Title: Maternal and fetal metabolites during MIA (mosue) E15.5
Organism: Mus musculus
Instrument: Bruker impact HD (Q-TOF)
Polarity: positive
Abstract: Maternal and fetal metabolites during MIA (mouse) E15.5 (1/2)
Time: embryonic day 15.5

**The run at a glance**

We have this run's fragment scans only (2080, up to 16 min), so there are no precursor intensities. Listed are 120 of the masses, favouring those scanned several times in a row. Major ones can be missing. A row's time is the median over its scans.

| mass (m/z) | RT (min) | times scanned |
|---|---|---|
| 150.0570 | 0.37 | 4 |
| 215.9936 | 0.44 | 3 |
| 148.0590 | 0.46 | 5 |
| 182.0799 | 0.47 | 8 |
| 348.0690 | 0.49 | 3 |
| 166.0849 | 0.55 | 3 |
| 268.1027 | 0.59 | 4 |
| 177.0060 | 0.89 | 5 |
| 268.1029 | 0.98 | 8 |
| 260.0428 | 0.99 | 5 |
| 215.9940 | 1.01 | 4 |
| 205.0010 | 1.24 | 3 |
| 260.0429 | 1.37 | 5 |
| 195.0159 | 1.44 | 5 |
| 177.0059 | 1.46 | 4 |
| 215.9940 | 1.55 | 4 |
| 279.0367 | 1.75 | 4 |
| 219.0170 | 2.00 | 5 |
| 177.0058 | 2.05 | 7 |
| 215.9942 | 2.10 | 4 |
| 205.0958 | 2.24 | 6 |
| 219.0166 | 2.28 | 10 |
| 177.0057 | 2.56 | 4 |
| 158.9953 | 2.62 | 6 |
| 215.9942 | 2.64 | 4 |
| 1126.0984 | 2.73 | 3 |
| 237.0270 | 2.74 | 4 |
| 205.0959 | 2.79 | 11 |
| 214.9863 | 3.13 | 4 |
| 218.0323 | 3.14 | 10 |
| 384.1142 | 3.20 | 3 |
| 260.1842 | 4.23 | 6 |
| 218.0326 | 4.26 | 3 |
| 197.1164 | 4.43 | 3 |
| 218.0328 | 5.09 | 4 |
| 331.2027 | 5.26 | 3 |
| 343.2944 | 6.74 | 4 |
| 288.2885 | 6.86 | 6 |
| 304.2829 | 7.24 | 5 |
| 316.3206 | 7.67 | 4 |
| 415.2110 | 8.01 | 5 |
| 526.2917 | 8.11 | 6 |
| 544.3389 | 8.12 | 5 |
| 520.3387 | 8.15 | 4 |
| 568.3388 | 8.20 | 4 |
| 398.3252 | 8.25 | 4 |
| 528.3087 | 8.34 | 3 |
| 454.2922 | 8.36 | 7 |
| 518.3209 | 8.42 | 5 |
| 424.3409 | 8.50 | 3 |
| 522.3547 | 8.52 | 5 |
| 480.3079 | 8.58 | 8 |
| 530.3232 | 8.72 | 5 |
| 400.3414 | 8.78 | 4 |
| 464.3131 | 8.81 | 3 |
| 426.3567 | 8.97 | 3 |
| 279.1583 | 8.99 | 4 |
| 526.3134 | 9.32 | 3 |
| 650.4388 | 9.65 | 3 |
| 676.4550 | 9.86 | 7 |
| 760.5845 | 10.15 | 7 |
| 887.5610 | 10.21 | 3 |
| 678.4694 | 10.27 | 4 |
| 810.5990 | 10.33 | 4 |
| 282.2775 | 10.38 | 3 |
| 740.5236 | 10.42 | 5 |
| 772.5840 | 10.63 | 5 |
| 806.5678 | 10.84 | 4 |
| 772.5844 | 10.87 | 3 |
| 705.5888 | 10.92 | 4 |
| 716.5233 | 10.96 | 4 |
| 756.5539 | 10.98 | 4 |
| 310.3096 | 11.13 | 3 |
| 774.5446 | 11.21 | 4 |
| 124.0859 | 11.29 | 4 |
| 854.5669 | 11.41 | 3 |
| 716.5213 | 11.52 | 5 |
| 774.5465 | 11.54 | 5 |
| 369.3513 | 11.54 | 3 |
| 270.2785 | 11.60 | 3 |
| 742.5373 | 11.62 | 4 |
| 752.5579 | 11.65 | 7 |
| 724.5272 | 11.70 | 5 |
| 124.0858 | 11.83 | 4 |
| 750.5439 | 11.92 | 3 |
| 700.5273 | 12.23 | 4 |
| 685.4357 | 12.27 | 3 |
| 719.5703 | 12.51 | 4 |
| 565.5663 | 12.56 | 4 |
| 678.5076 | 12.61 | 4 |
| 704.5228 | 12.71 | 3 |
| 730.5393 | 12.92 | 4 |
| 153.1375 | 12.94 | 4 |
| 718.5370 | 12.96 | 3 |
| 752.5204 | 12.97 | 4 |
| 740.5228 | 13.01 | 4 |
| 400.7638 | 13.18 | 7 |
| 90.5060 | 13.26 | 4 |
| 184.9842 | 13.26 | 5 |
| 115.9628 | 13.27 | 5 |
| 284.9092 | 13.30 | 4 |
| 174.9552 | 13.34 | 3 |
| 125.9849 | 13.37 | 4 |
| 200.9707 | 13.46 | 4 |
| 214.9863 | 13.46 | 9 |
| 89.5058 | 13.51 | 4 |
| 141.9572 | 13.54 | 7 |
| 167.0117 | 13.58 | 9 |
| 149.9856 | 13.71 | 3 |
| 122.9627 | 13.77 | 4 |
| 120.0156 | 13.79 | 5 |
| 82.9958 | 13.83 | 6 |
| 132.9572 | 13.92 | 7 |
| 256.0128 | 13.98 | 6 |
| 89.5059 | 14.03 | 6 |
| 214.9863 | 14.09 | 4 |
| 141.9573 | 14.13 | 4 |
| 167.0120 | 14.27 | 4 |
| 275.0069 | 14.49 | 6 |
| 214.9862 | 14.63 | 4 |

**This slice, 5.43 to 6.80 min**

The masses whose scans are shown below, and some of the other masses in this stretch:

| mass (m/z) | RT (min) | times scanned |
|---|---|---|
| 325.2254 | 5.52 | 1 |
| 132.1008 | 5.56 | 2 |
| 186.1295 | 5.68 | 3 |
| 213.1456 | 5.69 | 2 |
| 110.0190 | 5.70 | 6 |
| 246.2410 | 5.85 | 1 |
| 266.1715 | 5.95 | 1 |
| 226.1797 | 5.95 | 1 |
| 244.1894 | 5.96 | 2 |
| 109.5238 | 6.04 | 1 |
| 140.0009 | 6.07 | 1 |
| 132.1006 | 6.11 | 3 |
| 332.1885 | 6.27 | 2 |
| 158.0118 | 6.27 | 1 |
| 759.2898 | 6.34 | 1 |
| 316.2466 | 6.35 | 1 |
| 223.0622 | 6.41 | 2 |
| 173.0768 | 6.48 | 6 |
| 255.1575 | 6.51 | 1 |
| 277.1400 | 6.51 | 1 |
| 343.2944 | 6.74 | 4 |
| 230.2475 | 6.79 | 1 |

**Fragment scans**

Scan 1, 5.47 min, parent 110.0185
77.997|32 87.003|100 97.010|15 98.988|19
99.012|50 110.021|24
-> Likely inorganic or metal-containing ion. This scan alone may not settle the call. (p = 0.79)

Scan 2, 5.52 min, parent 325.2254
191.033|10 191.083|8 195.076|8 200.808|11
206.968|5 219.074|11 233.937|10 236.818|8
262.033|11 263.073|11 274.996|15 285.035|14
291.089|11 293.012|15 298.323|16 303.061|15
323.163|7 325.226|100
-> Best ion formula, uncertain: C21H29N2O+. This scan alone may not settle the call.

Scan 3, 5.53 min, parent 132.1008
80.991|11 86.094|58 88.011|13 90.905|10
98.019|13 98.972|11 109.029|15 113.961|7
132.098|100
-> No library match. No formula scored well. Losses from the precursor: CH2O2 to 86.094.

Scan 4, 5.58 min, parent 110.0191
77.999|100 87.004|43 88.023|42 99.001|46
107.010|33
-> Likely inorganic or metal-containing ion. This scan alone may not settle the call. (p = 0.78)

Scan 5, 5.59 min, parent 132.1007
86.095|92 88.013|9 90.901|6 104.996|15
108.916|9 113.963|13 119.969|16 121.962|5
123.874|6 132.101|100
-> Composition C6H14NO2+; not identified further. This scan alone may not settle the call.

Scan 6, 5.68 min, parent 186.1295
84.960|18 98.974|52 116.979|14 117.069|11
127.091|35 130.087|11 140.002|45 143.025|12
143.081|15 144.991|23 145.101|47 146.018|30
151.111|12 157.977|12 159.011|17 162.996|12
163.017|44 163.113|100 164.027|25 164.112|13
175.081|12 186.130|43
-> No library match. No formula scored well.

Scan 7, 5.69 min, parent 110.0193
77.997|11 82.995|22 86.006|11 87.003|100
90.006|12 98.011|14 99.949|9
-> Likely inorganic or metal-containing ion. This scan alone may not settle the call. (p = 0.80)

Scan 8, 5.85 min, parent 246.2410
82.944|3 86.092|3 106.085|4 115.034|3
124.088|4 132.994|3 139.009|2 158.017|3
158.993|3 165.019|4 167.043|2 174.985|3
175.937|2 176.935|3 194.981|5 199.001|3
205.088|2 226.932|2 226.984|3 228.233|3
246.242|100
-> Best ion formula, uncertain: C14H32NO2+. This scan alone may not settle the call.

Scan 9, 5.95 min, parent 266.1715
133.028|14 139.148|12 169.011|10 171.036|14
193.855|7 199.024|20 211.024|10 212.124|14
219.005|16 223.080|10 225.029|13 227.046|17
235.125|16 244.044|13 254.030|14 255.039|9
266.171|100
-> Composition C13H25NNaO3+; not identified further. This ion alone may not settle the call.

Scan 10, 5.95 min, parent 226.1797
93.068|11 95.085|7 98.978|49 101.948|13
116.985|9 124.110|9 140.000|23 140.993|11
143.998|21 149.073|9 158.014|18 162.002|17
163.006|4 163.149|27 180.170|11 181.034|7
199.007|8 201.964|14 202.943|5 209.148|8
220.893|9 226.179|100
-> Best ion formula, uncertain: C13H24NO2+. This ion alone may not settle the call. Much of the strong signal is not assigned to this ion.

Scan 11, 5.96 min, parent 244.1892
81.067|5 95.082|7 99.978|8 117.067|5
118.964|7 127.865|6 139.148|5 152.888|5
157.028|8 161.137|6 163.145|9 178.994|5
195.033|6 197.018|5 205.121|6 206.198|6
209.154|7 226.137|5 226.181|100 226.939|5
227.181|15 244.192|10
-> Composition C13H26NO3+; not identified further. This scan alone may not settle the call.

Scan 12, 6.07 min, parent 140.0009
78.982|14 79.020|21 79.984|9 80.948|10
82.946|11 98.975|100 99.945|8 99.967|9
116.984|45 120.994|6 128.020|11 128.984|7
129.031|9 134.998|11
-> Best ion formula, uncertain: C2H6NO4S+. This spectrum alone may not be enough to confirm it. Much of the strong signal is not assigned to this ion.

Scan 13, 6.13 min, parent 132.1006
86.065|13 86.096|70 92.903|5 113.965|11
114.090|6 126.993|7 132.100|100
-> Likely formula C6H13NO2 ([M+H]+, ion C6H14NO2+). (p = 0.96).
Structure candidates for C6H13NO2 [M+H]+, most likely first:
  Leucine, CC(C)CC(N)C(=O)O, p=0.39
  Isoleucine, CCC(C)C(N)C(=O)O, p=0.06
  other, p=0.55
Peaks:
  132.100 C6H14NO2+ (precursor)
  114.090 C6H12NO+ (loss of H2O)
  86.096 C5H12N+ (loss of CH2O2)

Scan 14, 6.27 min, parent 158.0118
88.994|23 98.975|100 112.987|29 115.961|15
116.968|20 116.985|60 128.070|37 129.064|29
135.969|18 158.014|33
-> Likely inorganic or metal-containing ion. (p = 0.65)

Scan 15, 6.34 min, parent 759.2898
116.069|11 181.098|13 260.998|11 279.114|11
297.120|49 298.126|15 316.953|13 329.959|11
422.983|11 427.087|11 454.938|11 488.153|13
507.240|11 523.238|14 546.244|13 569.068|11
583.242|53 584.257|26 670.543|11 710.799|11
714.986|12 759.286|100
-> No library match. Tentative formulas, best first: C42H44N2NaO10+, score 0.30.

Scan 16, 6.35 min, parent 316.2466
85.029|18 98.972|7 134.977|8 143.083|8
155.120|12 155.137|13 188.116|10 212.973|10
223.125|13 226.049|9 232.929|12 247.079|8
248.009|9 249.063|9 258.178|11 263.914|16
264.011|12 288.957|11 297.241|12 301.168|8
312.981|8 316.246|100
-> Best ion formula, uncertain: C17H34NO4+. This scan alone may not settle the call. Much of the strong signal is not assigned to this ion.

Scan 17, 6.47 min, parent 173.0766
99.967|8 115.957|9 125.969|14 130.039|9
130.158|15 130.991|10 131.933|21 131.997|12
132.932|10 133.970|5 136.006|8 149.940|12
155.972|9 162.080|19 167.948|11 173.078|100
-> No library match. No formula scored well.

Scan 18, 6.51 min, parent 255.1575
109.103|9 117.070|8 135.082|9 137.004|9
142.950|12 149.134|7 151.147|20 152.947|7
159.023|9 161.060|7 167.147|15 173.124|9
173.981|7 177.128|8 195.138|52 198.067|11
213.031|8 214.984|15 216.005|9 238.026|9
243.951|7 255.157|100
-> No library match. Tentative formulas, best first: C14H23O4+, score 0.20.

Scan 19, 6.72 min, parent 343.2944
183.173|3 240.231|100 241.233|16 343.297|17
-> Composition C19H39N2O3+; not identified further. (p = 0.98). Likely class: Carboxylic acids and derivatives. This scan alone may not settle the call.
Peaks:
  343.297 C19H39N2O3+ (precursor)
  240.231 C15H30NO+ (loss of C4H9NO2)

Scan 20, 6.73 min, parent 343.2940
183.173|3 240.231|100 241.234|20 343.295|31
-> Composition C19H39N2O3+; not identified further. (p = 1.00).
Peaks:
  343.295 C19H39N2O3+ (precursor)
  240.231 C15H30NO+ (loss of C4H9NO2)

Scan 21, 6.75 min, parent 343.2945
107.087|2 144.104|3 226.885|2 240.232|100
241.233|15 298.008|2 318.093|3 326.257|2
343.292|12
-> Best ion formula, uncertain: C19H39N2O3+. (p = 0.88). Likely class: Carboxylic acids and derivatives.
Peaks:
  343.292 C19H39N2O3+ (precursor)
  240.232 C15H30NO+ (loss of C4H9NO2)

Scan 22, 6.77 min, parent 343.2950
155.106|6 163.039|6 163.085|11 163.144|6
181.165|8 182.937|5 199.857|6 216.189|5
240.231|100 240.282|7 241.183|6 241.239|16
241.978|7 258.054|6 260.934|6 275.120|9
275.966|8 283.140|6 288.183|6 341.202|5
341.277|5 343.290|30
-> Composition C19H39N2O3+; not identified further. (p = 0.93).
Peaks:
  343.290 C19H39N2O3+ (precursor)
  240.231 C15H30NO+ (loss of C4H9NO2)
  163.144 C7H19N2O2+ (loss of C12H20O)
  155.106 C9H15O2+ (loss of C10H24N2O)

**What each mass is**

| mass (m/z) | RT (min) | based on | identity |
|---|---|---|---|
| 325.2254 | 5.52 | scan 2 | tentatively C21H29N2O+ |
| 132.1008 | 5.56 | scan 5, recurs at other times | probably C6H14NO2+ (perhaps background, or a peak's tail) |
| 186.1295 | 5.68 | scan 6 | not assigned |
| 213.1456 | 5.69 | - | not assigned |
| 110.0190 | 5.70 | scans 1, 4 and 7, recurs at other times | probably an inorganic or metal-containing ion (perhaps background, or a peak's tail) |
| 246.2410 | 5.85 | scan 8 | tentatively C14H32NO2+ |
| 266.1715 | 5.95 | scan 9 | probably C13H25NNaO3+ |
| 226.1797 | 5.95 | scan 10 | tentatively C13H24NO2+ (the spectrum may be mixed) |
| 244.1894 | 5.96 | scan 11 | probably C13H26NO3+ |
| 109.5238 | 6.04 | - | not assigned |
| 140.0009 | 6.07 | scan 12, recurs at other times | tentatively C2H6NO4S+ (the spectrum may be mixed) (perhaps background, or a peak's tail) |
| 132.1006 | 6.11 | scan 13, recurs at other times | probably C6H13NO2 [M+H]+ (perhaps background, or a peak's tail) |
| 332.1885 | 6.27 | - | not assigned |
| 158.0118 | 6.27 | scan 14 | probably an inorganic or metal-containing ion |
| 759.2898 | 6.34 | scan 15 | not assigned |
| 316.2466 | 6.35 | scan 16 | tentatively C17H34NO4+ (the spectrum may be mixed) |
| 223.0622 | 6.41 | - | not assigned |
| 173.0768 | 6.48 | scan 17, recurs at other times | not assigned (perhaps background, or a peak's tail) |
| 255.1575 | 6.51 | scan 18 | not assigned |
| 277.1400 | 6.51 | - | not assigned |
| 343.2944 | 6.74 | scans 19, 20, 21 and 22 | probably C19H39N2O3+ |
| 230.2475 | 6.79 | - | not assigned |